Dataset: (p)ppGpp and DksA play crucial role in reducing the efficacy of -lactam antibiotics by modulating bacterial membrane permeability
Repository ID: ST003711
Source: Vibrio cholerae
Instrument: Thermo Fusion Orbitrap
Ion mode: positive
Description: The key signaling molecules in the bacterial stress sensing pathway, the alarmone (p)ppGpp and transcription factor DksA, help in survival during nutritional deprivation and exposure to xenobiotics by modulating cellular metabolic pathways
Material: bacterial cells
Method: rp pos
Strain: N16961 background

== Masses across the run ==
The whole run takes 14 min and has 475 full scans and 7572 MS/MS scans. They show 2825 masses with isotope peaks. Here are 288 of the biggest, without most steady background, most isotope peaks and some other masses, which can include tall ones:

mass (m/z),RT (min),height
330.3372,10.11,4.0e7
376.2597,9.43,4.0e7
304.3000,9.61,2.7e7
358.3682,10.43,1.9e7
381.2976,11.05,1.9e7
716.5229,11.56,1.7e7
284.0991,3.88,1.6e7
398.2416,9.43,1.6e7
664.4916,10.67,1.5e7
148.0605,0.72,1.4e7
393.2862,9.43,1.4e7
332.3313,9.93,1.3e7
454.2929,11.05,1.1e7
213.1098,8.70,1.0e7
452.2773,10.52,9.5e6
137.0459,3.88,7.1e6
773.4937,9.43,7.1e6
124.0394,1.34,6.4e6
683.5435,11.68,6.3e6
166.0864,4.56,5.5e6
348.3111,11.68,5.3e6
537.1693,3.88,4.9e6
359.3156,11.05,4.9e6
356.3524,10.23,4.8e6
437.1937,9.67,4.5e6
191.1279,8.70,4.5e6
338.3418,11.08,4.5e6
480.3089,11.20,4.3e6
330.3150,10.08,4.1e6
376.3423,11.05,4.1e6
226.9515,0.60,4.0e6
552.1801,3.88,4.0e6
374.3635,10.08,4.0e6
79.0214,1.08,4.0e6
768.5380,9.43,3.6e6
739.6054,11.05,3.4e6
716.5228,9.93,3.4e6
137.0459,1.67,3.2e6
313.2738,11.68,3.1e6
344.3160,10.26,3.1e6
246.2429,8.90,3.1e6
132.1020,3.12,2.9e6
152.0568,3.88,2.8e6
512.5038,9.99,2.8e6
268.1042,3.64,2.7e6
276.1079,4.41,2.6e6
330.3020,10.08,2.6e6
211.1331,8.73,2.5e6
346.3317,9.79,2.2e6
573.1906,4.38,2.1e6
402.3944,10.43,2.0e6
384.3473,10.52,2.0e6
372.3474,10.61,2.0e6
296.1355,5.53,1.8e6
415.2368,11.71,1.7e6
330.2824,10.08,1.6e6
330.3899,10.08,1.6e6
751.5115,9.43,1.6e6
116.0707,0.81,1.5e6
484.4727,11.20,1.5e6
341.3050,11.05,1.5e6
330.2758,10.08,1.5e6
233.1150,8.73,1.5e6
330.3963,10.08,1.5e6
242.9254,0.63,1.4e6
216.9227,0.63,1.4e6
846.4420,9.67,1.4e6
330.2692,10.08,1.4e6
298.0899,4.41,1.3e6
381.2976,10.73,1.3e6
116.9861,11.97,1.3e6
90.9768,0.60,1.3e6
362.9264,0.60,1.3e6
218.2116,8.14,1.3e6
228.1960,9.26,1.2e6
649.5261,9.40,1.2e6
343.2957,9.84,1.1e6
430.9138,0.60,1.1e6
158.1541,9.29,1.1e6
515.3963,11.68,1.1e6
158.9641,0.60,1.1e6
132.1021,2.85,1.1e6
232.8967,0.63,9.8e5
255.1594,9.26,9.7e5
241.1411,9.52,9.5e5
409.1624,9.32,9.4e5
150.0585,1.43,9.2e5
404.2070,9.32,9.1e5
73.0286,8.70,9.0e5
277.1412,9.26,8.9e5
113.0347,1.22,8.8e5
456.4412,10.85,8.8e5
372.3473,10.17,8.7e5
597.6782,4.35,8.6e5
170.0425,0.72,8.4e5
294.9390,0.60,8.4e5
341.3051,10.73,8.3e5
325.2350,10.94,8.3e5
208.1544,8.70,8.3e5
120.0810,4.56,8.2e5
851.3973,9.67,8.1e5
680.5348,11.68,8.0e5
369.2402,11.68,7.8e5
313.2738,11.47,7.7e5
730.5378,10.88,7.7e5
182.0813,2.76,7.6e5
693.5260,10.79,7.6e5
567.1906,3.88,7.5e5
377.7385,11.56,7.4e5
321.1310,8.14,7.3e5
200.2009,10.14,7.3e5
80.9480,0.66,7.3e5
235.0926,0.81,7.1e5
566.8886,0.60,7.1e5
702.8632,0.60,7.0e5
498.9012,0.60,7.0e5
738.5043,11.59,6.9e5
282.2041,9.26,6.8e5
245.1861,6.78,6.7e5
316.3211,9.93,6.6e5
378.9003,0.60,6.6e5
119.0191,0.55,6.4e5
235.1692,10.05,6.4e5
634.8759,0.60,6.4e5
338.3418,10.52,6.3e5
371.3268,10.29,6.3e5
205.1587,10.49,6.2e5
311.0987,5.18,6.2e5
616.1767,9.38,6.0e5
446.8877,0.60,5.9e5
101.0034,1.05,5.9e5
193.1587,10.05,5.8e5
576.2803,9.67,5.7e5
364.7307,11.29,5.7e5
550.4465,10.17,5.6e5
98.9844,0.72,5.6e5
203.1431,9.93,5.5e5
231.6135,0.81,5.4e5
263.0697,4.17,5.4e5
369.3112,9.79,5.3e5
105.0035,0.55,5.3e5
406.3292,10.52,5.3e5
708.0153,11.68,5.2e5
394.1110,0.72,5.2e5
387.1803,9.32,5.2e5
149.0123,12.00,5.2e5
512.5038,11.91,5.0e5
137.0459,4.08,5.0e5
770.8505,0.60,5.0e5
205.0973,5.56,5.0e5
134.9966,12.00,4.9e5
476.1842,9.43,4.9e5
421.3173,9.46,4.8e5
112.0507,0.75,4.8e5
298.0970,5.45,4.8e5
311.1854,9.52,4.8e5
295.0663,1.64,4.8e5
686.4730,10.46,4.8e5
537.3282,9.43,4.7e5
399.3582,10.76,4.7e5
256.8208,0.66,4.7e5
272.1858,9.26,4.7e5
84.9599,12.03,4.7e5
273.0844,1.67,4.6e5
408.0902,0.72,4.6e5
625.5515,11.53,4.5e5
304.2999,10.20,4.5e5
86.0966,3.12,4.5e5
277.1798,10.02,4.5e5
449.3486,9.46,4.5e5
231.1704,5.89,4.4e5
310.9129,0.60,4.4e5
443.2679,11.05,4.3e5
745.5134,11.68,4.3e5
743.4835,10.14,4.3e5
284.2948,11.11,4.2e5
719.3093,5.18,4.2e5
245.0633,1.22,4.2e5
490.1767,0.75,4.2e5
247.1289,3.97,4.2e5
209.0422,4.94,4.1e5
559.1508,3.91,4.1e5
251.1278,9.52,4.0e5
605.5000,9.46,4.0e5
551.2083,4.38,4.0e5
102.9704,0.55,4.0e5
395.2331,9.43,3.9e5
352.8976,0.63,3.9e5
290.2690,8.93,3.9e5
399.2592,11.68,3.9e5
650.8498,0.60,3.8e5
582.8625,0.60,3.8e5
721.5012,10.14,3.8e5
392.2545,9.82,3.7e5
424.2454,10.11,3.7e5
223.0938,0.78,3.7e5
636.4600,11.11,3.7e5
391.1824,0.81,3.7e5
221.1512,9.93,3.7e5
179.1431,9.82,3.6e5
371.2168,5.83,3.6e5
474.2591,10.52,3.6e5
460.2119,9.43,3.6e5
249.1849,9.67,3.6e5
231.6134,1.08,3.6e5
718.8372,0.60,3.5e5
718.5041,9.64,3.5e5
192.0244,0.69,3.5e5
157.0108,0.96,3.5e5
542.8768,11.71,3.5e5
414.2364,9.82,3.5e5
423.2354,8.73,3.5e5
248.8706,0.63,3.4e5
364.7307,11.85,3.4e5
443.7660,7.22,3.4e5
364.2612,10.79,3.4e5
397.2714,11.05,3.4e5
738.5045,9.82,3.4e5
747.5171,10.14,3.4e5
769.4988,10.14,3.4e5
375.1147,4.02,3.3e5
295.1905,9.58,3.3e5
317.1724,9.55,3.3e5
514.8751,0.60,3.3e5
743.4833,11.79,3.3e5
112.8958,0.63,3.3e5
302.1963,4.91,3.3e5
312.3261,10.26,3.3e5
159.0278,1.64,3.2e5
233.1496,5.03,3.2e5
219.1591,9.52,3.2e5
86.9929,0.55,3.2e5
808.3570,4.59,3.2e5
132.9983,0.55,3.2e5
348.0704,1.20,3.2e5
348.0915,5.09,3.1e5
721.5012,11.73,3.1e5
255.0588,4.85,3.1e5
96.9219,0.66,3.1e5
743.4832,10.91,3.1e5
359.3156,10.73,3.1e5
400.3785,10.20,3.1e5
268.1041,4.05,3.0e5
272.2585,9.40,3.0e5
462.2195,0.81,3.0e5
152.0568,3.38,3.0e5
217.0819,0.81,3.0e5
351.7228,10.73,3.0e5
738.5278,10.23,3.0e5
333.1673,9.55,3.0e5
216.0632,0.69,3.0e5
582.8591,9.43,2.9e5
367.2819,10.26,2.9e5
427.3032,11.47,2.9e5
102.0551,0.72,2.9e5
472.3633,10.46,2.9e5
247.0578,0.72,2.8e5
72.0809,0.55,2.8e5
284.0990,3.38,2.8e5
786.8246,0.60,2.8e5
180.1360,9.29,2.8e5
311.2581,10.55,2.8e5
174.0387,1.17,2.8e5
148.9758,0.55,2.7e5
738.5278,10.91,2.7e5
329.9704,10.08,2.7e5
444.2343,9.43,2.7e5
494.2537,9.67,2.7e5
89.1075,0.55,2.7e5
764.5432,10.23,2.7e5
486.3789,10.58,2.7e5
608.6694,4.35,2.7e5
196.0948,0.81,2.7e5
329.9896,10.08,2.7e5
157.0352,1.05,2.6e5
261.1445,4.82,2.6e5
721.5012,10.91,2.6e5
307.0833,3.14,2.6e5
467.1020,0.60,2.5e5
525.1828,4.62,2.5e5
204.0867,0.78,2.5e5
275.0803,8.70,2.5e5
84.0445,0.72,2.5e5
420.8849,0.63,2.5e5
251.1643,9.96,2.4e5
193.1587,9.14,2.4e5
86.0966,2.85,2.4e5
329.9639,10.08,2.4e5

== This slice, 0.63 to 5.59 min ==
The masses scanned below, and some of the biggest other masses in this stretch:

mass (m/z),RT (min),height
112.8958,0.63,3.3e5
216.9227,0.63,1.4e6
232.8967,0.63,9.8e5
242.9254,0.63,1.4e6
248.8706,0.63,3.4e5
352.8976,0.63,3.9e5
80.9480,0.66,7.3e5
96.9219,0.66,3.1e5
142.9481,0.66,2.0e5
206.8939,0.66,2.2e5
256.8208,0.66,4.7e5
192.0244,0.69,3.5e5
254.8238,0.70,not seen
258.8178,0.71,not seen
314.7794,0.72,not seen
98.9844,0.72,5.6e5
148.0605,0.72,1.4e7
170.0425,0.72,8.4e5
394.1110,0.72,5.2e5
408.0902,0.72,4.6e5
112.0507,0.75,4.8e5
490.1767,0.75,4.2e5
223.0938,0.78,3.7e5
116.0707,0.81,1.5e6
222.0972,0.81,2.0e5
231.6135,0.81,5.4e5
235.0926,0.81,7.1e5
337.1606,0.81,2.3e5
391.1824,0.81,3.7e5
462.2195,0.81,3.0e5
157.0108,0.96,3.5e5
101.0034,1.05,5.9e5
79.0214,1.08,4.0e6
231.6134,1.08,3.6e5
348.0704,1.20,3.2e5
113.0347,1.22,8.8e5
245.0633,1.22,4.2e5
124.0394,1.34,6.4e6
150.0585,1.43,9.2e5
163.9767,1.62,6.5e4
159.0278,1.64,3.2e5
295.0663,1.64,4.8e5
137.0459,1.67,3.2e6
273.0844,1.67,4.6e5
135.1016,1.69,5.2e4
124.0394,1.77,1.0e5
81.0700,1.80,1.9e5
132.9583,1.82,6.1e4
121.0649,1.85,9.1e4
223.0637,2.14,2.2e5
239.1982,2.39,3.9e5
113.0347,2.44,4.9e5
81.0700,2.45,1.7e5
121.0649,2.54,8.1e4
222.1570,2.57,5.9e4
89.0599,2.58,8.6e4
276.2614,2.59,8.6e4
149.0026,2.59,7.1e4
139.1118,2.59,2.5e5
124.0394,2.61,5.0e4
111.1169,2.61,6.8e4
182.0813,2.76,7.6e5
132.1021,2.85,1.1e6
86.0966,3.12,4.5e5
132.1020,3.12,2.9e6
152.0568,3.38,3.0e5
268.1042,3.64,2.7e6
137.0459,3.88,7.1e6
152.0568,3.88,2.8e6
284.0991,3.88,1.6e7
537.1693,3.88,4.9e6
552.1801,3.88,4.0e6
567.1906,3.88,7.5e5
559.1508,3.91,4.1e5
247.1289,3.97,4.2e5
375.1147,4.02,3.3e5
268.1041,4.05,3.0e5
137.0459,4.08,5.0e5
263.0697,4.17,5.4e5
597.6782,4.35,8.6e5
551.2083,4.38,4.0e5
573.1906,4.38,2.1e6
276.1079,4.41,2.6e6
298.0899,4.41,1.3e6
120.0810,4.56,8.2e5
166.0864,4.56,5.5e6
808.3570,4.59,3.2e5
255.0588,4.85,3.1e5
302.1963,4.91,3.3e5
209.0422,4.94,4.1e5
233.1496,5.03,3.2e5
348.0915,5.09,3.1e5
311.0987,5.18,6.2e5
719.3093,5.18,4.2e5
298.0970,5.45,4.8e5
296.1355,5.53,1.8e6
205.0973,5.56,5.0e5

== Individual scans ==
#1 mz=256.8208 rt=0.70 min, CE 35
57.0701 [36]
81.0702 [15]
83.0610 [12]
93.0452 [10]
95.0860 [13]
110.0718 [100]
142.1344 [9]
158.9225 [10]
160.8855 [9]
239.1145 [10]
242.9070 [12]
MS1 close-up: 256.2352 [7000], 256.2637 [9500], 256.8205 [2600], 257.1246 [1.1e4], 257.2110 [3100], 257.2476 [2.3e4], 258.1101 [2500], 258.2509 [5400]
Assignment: Reads as inorganic or metal-containing ion. A better scan would help confirm this. Estimated probability 0.78. The spectrum may be mixed.

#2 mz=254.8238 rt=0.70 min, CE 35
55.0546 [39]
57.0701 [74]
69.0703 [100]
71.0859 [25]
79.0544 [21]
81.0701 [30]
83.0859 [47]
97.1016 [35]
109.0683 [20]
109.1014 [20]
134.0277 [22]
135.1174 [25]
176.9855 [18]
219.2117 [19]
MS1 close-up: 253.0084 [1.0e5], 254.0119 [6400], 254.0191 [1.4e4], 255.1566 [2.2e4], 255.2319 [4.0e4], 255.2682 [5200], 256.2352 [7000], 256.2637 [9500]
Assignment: Likely salt cluster ion: Cl4Na5+. A better scan would help confirm this. Estimated probability 0.95.

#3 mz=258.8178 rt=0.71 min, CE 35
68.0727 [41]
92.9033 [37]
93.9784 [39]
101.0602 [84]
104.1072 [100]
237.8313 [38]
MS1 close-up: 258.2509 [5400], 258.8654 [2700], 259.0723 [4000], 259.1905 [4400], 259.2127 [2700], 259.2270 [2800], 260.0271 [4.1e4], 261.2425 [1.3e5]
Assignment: Reads as inorganic or metal-containing ion. A better scan would help confirm this. Estimated probability 0.78.

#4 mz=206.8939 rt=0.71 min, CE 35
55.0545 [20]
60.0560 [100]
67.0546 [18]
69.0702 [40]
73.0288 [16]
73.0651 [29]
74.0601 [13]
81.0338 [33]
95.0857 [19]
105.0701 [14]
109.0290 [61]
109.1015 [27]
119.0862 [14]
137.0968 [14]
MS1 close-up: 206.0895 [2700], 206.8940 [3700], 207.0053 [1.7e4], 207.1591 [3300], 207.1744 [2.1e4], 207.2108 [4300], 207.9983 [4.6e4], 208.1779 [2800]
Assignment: Likely salt cluster ion: CHO2Cl2Na4+. A better scan would help confirm this. Estimated probability 0.95. The spectrum may be mixed.

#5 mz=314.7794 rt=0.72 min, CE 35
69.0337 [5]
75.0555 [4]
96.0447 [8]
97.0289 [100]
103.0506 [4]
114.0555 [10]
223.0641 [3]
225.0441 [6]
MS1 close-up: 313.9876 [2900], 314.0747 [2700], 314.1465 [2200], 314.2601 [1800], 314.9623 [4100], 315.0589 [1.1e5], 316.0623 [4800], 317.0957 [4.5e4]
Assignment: Reads as siloxane background ion. A better scan would help confirm this. Estimated probability 0.93.

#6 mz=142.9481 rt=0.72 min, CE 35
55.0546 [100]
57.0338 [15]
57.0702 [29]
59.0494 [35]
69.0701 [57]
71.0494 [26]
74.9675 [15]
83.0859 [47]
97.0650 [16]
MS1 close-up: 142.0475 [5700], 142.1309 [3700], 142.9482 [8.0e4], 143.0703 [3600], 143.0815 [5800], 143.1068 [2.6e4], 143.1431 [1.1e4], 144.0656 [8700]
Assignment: No formula scored well. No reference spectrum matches.

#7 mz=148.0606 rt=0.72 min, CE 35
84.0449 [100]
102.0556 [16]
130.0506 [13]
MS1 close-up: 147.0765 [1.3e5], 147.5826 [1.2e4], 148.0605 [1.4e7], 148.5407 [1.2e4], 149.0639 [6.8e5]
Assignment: [M+H]+ of C5H9NO4: glutamic acid, NC(CCC(=O)O)C(=O)O. Estimated probability 0.94. Likely class: Carboxylic acids and derivatives.
Annotated peaks:
  84.0449 = C4H6NO+ loss of CH2O2 + H2O
  102.0556 = C4H8NO2+ loss of CH2O2
  130.0506 = C5H8NO3+ loss of H2O
Candidates for C5H9NO4 [M+H]+, with the chance of each:
  glutamic acid, NC(CCC(=O)O)C(=O)O: 94%
  other: 6%

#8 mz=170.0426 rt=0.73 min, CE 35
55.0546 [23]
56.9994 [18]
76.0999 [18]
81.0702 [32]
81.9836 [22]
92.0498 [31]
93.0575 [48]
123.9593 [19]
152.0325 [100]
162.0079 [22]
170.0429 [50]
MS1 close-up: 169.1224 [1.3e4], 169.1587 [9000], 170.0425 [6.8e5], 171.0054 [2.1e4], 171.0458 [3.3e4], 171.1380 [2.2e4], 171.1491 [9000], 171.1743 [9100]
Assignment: Elutes with scan 7, and the two masses fit one molecule, C5H9NO4, as [M+H]+ there and [M+Na]+ here. Tentatively glutamic acid, NC(CCC(=O)O)C(=O)O (C5H9NO4, [M+Na]+).

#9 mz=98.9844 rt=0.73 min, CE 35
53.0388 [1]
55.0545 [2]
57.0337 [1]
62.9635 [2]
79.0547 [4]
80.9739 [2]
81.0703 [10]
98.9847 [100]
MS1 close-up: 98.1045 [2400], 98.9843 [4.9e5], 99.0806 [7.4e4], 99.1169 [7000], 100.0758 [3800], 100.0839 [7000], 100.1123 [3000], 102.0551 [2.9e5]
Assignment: Best ion formula, uncertain: H4O4P+. Possibly formed in the source.

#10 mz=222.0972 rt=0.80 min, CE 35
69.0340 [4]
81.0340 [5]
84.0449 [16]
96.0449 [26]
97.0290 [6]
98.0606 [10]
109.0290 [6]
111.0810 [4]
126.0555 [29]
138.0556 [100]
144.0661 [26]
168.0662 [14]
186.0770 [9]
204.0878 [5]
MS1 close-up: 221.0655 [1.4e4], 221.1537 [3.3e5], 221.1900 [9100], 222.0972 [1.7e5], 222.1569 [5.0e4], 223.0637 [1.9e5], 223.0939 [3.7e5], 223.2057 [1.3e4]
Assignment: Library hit: N-acetylglucosamine; C8H15NO6; [M+H]+; N(=C(C)O)C1C(O)OC(CO)C(O)C1O. The isomer N-Acetyl-D-Mannosamine (CC(=O)NC(C=O)C(O)C(O)C(O)CO) fits about as well. Class: Organic oxygen compounds > Organooxygen compounds.
Annotated peaks:
  69.0340 = C4H5O+ loss of C4H11NO5
  81.0340 = C5H5O+
  84.0449 = C4H6NO+ loss of C4H10O5
  96.0449 = C5H6NO+
  97.0290 = C5H5O2+
  98.0606 = C5H8NO+ loss of C3H8O5
  109.0290 = C6H5O2+
  126.0555 = C6H8NO2+
  138.0556 = C7H8NO2+
  144.0661 = C6H10NO3+ loss of C2H6O3
  168.0662 = C8H10NO3+ loss of 3 H2O

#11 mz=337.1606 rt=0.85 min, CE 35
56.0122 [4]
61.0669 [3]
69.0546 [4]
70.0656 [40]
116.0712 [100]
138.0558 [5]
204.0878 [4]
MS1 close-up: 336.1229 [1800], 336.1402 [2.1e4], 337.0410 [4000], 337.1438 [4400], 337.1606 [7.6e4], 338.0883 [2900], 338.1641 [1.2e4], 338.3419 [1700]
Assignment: Best ion formula, uncertain: C13H25N2O8+. Estimated probability 0.60.
Annotated peaks:
  70.0656 = C4H8N+
  116.0712 = C5H10NO2+
  138.0558 = C7H8NO2+
  204.0878 = C8H14NO5+ loss of C5H11NO3
Candidates for C13H24N2O8 [M+H]+, with the chance of each:
  CC(=O)NC1C(O)OC(CO)C(O)C1OC(C)CNCC(=O)O: 43%
  other: 57%

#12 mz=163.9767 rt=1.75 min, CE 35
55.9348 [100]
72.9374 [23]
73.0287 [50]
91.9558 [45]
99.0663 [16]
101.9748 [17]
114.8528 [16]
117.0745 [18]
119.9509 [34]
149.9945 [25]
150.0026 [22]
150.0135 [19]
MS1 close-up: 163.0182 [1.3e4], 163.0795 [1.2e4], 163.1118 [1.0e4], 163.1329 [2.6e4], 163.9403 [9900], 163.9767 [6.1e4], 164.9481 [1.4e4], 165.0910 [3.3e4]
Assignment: Reads as inorganic or metal-containing ion. Estimated probability 0.80.

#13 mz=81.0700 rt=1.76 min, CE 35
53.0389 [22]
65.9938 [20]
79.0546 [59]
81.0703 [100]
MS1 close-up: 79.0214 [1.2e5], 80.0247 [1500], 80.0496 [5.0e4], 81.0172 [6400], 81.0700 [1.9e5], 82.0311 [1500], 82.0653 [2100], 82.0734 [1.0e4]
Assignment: Best ion formula, uncertain: C6H9+.

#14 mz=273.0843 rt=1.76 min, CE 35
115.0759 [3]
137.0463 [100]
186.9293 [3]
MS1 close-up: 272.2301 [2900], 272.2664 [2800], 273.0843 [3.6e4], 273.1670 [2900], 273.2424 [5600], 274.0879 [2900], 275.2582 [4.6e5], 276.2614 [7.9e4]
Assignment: Likely Hypoxanthine, Oc1ncnc2nc[nH]c12 (C5H4N4O, [2M+H]+). This ion alone may not settle the call. Estimated probability 0.76.
Annotated peaks:
  137.0463 = C5H5N4O+ loss of C5H4N4O

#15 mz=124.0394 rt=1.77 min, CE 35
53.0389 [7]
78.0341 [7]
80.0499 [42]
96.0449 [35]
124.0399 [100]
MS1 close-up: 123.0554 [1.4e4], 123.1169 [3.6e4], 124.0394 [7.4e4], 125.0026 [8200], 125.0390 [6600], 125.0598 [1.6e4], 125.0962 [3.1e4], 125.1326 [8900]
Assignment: Likely nicotinic acid, O=C(O)c1cccnc1 (C6H5NO2, [M+H]+). Estimated probability 0.74. Likely class: Pyridines and derivatives.
Annotated peaks:
  53.0389 = C4H5+ loss of C2HNO2
  78.0341 = C5H4N+ loss of CH2O2
  80.0499 = C5H6N+ loss of CO2
  96.0449 = C5H6NO+ loss of CO
  124.0399 = C6H6NO2+ (precursor)
Candidates for C6H5NO2 [M+H]+, with the chance of each:
  nicotinic acid, O=C(O)c1cccnc1: 74%
  Isonicotinic acid, O=C(O)c1ccncc1: 7%
  1,4-dihydrofuro[3,4-b]pyrrol-6-one, O=C1OCc2cc[nH]c21: 3%
  other: 16%

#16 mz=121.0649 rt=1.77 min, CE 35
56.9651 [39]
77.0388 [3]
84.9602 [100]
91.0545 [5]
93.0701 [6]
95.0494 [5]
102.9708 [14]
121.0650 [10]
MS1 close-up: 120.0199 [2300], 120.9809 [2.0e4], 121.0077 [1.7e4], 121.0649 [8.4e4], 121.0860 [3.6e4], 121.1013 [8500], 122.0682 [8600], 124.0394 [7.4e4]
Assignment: The ion is C8H9O+. Possibly formed in the source. Some main peaks are unassigned, so the spectrum may be mixed.

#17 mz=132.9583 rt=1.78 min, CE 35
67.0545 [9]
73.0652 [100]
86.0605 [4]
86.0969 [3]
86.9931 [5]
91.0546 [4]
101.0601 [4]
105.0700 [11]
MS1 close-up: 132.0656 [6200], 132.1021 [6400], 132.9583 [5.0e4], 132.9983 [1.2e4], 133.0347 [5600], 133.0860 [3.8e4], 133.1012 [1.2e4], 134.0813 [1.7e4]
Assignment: No formula scored well. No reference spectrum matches. The spectrum may be mixed.

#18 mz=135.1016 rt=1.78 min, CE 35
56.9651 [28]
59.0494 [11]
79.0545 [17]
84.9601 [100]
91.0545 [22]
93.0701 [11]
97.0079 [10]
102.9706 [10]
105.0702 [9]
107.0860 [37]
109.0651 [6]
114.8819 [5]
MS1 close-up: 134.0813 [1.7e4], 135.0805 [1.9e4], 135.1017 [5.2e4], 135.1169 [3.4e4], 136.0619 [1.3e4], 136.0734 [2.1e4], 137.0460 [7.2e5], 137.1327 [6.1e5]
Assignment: Best ion formula, uncertain: C6H15O3+. Some main peaks are unassigned, so the spectrum may be mixed. The spectrum may be mixed.

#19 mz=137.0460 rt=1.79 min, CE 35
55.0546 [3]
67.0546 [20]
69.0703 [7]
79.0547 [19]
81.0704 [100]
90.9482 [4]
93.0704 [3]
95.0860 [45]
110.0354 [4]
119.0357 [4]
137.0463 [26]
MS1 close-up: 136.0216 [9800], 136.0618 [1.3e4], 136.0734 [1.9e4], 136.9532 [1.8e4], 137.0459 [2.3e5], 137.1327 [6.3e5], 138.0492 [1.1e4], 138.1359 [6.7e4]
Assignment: Appears at about the same time as scan 14, and the two masses fit one molecule, C5H4N4O, as [2M+H]+ there and [M+H]+ here. So this ion is probably C5H5N4O+.

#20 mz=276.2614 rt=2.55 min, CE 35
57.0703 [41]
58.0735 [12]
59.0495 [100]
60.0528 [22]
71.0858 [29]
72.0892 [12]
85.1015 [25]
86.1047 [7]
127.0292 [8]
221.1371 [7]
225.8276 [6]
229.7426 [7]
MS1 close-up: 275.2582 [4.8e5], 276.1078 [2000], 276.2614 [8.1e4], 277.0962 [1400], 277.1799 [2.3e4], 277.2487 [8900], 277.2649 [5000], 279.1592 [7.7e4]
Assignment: Likely formula C16H34O3 ([M+H]+, ion C16H35O3+). What was isolated is the M+1 isotope of that ion. Estimated probability 0.92.

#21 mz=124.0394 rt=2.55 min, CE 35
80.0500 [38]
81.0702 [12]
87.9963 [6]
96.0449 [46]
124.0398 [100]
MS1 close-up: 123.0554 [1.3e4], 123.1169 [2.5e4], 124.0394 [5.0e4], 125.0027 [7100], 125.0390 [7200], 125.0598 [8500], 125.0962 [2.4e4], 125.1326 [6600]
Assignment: Likely nicotinic acid, O=C(O)c1cccnc1 (C6H5NO2, [M+H]+). Estimated probability 0.74. Likely class: Pyridines and derivatives.
Annotated peaks:
  80.0500 = C5H6N+ loss of CO2
  96.0449 = C5H6NO+ loss of CO
  124.0398 = C6H6NO2+ (precursor)
Candidates for C6H5NO2 [M+H]+, with the chance of each:
  nicotinic acid, O=C(O)c1cccnc1: 74%
  Isonicotinic acid, O=C(O)c1ccncc1: 7%
  1,4-dihydrofuro[3,4-b]pyrrol-6-one, O=C1OCc2cc[nH]c21: 3%
  other: 16%

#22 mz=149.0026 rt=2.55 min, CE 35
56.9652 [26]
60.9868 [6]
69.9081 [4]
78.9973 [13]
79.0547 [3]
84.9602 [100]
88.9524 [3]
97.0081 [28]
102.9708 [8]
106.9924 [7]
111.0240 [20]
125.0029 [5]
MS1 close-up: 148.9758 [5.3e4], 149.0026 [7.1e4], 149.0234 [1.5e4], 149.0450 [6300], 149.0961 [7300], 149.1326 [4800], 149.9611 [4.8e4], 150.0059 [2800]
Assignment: Likely calcium adduct ion: CaC5H5N2O+. Estimated probability 0.70. The spectrum may be mixed.

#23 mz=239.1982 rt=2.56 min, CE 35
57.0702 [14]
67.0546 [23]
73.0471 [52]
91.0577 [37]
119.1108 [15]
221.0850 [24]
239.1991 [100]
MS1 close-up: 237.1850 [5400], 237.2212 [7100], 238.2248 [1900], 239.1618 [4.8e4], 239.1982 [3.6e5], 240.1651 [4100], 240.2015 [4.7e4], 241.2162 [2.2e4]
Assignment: Reads as siloxane background ion. Estimated probability 0.95.

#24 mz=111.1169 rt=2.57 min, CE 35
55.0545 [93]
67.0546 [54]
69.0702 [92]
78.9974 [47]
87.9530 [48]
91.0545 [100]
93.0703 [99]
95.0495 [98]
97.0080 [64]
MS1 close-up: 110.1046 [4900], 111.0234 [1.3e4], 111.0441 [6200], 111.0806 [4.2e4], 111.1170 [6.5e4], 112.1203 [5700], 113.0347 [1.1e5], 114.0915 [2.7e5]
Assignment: The ion is C8H15+.

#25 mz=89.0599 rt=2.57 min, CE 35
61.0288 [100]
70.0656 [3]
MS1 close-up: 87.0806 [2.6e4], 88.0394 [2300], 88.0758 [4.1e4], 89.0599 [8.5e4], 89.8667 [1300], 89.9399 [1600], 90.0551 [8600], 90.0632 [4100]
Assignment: Likely formula C4H8O2 ([M+H]+, ion C4H9O2+). Estimated probability 0.77.
Annotated peaks:
  61.0288 = C2H5O2+ loss of C2H4
Candidates for C4H8O2 [M+H]+, with the chance of each:
  Ethyl acetate, CCOC(C)=O: 34%
  Isopropyl formate, CC(C)OC=O: 9%
  other: 57%

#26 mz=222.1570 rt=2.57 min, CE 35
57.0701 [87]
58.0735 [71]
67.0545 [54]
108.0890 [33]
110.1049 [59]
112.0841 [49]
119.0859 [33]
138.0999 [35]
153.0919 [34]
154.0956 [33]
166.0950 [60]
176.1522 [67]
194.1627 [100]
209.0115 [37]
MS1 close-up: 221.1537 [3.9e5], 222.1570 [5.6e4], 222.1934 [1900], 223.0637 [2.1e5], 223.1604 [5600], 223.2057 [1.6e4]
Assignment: The ion is C14H21O2+. What was isolated is the M+1 isotope of that ion.

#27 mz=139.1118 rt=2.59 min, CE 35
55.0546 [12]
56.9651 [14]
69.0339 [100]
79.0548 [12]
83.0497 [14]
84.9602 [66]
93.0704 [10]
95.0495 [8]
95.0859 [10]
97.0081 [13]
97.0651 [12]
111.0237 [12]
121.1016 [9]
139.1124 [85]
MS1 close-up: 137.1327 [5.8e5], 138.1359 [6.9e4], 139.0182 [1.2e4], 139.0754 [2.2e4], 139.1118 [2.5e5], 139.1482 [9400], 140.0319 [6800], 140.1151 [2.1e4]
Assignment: Likely formula C9H14O ([M+H]+, ion C9H15O+). Estimated probability 0.84. Likely class: Organooxygen compounds.
Annotated peaks:
  55.0546 = C4H7+ loss of C5H8O
  69.0339 = C4H5O+ loss of C5H10
  79.0548 = C6H7+ loss of C3H8O
  83.0497 = C5H7O+ loss of C4H8
  93.0704 = C7H9+ loss of C2H6O
  95.0495 = C6H7O+ loss of C3H8
  95.0859 = C7H11+ loss of C2H4O
  97.0651 = C6H9O+ loss of C3H6
  121.1016 = C9H13+ loss of H2O
  139.1124 = C9H15O+ (precursor)
Candidates for C9H14O [M+H]+, with the chance of each:
  Isophorone, CC1=CC(=O)CC(C)(C)C1: 49%
  3,4,5-trimethylcyclohex-2-en-1-one, CC1=CC(=O)CC(C)C1C: 9%
  3,5-dimethylcyclohept-2-en-1-one, CC1=CC(=O)CCC(C)C1: 5%
  5-ethyl-3-methylcyclohex-2-en-1-one, CCC1CC(=O)C=C(C)C1: 5%
  other: 32%

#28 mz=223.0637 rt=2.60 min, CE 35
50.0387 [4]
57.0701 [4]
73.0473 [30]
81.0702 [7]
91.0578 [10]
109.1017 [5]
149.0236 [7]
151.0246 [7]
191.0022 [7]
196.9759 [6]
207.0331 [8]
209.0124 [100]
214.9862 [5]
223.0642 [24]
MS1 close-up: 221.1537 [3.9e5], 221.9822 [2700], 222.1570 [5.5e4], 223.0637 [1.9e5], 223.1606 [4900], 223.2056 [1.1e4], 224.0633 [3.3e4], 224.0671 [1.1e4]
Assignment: Reads as metal adduct ion. Estimated probability 0.55.

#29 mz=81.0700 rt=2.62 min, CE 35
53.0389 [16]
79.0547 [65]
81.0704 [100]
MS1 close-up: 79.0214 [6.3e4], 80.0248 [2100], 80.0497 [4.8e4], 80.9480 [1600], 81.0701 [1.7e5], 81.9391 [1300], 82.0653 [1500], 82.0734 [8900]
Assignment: The ion is C6H9+.

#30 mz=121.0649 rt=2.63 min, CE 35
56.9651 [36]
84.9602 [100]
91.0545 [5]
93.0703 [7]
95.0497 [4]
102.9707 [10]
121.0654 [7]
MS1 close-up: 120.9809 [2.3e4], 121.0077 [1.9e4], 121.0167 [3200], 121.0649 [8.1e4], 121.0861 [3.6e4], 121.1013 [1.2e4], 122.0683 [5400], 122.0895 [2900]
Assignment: Best ion formula, uncertain: C8H9O+. The call may need more than this one scan. Some main peaks are unassigned, so the spectrum may be mixed. The spectrum may be mixed.

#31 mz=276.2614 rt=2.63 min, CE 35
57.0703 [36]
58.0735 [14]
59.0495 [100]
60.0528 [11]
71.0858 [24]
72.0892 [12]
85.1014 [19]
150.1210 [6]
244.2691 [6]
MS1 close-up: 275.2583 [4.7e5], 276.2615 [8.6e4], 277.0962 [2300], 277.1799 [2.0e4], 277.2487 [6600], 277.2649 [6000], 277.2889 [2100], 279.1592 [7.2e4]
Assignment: Likely formula C16H34O3 ([M+H]+, ion C16H35O3+). What was isolated is the M+1 isotope of that ion. Estimated probability 0.92.

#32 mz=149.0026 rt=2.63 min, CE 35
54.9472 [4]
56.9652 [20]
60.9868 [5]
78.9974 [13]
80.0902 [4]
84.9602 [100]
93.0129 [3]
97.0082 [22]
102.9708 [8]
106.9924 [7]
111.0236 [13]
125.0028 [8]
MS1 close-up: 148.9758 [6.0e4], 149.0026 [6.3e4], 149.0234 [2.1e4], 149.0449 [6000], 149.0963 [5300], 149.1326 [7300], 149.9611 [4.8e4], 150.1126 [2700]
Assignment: Likely calcium adduct ion: CaC5H5N2O+. Estimated probability 0.70. The spectrum may be mixed.

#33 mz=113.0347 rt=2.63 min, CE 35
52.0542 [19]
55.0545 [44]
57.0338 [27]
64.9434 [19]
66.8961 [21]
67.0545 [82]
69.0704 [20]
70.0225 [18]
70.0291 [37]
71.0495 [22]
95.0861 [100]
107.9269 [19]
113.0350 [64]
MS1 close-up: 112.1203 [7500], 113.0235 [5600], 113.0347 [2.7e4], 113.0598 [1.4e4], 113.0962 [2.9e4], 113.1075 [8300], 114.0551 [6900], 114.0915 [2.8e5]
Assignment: The ion is C4H5N2O2+. A better scan would help confirm this. Some main peaks are unassigned, so the spectrum may be mixed. The spectrum may be mixed.

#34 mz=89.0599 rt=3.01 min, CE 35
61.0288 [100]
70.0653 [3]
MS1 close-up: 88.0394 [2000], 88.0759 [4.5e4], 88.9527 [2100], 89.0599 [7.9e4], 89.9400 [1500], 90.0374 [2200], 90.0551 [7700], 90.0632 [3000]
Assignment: [M+H]+ of C4H8O2; a weak lead is Ethyl acetate, CCOC(C)=O or something close to it. Estimated probability 0.51.
Annotated peaks:
  61.0288 = C2H5O2+ loss of C2H4
Candidates for C4H8O2 [M+H]+, with the chance of each:
  Ethyl acetate, CCOC(C)=O: 48%
  other: 52%

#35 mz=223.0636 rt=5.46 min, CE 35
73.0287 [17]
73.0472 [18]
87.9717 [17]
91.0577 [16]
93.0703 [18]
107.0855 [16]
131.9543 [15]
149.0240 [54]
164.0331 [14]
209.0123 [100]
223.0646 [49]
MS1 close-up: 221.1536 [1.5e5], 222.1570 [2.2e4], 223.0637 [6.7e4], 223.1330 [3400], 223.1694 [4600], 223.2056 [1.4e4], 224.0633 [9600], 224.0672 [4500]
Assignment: Fragments with one fitting formula: 107.0855 C8H11+, 93.0703 C7H9+, 73.0287 C3H5O2+. No formula scored well. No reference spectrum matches.

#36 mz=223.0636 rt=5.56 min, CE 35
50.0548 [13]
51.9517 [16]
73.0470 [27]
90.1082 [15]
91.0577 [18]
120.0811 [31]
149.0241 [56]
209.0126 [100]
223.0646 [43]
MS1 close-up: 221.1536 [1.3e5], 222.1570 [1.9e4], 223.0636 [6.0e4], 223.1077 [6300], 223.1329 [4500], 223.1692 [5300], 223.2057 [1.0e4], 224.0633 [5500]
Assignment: Reads as metal adduct ion. Estimated probability 0.55.

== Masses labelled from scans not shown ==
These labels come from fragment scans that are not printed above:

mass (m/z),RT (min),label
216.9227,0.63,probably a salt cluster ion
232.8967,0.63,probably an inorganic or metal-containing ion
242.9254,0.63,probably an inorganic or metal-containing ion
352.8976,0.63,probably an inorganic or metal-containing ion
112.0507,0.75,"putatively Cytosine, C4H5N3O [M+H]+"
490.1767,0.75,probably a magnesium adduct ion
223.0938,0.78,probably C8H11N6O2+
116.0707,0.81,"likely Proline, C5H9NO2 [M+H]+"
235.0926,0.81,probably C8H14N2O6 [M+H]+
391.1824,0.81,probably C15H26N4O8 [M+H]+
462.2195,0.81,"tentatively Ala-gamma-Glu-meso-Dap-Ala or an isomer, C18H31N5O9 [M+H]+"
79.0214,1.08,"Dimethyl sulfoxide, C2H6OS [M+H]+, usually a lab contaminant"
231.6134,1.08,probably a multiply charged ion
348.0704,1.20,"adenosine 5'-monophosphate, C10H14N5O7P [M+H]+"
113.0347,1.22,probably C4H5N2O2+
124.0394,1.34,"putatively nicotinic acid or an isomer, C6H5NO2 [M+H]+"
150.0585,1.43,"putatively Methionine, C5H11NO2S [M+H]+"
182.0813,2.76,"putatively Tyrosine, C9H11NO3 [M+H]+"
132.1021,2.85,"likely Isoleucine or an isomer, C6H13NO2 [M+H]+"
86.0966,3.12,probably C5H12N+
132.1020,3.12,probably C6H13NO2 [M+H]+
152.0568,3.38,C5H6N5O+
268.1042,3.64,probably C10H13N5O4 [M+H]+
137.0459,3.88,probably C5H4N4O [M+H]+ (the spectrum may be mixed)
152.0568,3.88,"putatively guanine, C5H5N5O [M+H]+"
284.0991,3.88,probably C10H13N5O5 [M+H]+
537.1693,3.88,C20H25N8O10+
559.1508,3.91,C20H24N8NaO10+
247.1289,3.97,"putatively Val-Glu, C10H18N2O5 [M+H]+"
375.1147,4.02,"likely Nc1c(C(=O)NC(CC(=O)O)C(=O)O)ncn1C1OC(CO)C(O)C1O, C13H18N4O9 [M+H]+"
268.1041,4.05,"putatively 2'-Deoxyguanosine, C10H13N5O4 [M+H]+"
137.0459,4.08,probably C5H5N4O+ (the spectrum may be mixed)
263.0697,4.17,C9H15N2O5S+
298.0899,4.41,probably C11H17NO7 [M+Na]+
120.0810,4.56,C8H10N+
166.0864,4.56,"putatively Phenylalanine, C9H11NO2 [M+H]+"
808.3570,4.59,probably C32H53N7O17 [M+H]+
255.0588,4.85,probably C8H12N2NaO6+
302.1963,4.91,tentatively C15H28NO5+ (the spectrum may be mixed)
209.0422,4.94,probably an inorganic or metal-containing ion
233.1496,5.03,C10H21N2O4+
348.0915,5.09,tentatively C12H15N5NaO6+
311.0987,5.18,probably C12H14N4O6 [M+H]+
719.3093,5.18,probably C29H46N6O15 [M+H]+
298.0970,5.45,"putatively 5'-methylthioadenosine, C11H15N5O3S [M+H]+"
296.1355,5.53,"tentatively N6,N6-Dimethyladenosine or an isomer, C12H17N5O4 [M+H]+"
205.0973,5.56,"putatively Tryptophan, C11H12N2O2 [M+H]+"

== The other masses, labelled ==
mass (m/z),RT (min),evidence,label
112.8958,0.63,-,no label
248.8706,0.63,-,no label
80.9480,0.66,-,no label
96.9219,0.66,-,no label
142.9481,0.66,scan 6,no label
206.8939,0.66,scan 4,probably a salt cluster ion
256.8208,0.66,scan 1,probably an inorganic or metal-containing ion
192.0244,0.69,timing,probably [M+2Na-H]+ of the molecule that gives 148.0605 (glutamic acid)
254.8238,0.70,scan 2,"probably a salt cluster ion (not in the survey scan, so doubtful)"
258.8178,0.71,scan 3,"probably an inorganic or metal-containing ion (not in the survey scan, so doubtful)"
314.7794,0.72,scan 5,"probably a siloxane background ion (not in the survey scan, so doubtful)"
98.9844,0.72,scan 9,tentatively H4O4P+
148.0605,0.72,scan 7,"glutamic acid, C5H9NO4 [M+H]+"
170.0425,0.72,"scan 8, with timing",probably [M+Na]+ of the molecule that gives 148.0605 (glutamic acid)
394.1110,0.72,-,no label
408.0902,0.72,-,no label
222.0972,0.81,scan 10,"putatively N-acetylglucosamine or an isomer, C8H15NO6 [M+H]+"
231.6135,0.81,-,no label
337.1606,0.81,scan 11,tentatively C13H25N2O8+
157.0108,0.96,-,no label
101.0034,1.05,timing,"probably [M+Na]+ of the molecule that gives 79.0214 (Dimethyl sulfoxide), usually a lab contaminant"
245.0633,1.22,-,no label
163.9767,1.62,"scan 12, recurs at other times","probably an inorganic or metal-containing ion (perhaps background, or a peak's tail)"
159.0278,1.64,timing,probably [M+Na]+ of the molecule that gives 273.0844 (likely Hypoxanthine)
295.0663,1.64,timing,probably [2M+Na]+ of the molecule that gives 273.0844 (likely Hypoxanthine)
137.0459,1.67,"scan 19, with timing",probably [M+H]+ of the molecule that gives 273.0844 (likely Hypoxanthine)
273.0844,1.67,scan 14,"likely Hypoxanthine, C5H4N4O [2M+H]+"
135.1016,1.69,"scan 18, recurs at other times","tentatively C6H15O3+ (the spectrum may be mixed) (perhaps background, or a peak's tail)"
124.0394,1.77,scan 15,"likely nicotinic acid, C6H5NO2 [M+H]+"
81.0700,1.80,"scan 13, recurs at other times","tentatively C6H9+ (perhaps background, or a peak's tail)"
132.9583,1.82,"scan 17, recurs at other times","no label (perhaps background, or a peak's tail)"
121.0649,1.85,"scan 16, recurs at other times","probably C8H9O+ (the spectrum may be mixed) (perhaps background, or a peak's tail)"
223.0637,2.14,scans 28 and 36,probably a metal adduct ion
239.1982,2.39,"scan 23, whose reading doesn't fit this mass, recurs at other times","no label (perhaps background, or a peak's tail)"
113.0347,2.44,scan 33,probably C4H5N2O2+ (the spectrum may be mixed)
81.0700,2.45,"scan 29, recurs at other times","probably C6H9+ (perhaps background, or a peak's tail)"
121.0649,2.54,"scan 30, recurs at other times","tentatively C8H9O+ (the spectrum may be mixed) (perhaps background, or a peak's tail)"
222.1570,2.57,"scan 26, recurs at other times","perhaps an isotope peak of C14H21O2+ (perhaps background, or a peak's tail)"
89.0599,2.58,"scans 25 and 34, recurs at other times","tentatively Ethyl acetate or an isomer, C4H8O2 [M+H]+, usually a lab contaminant (perhaps background, or a peak's tail)"
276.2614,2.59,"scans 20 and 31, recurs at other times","perhaps an isotope peak of C16H35O3+ (perhaps background, or a peak's tail)"
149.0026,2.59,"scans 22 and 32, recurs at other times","probably a calcium adduct ion (perhaps background, or a peak's tail)"
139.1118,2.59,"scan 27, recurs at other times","probably C9H14O [M+H]+ (perhaps background, or a peak's tail)"
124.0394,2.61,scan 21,"likely nicotinic acid, C6H5NO2 [M+H]+"
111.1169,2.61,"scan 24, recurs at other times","probably C8H15+ (perhaps background, or a peak's tail)"
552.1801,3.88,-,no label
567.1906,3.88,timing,probably [2M+H]+ of the molecule that gives 284.0991 (C10H13N5O5)
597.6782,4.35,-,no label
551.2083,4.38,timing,probably [2M+H]+ of the molecule that gives 298.0899 (C11H17NO7)
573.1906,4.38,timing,probably [2M+Na]+ of the molecule that gives 298.0899 (C11H17NO7)
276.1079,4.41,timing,probably [M+H]+ of the molecule that gives 298.0899 (C11H17NO7)

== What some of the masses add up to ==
- At 0.72 min, 3 masses probably come from one molecule, glutamic acid (C5H9NO4): 148.0605 [M+H]+, 170.0425 [M+Na]+ and 192.0244 [M+2Na-H]+.
- At 1.08 min, 2 masses probably come from one molecule, Dimethyl sulfoxide (C2H6OS), usually a lab contaminant: 79.0214 [M+H]+ and 101.0034 [M+Na]+.
- At 1.67 min, 4 masses probably come from one molecule, likely Hypoxanthine (C5H4N4O): 273.0844 [2M+H]+, 137.0459 [M+H]+, 159.0278 [M+Na]+ and 295.0663 [2M+Na]+.
- At 3.88 min, 2 masses probably come from one molecule, C10H13N5O5: 284.0991 [M+H]+ and 567.1906 [2M+H]+.
- At 4.41 min, 4 masses probably come from one molecule, C11H17NO7: 298.0899 [M+Na]+, 276.1079 [M+H]+, 551.2083 [2M+H]+ and 573.1906 [2M+Na]+.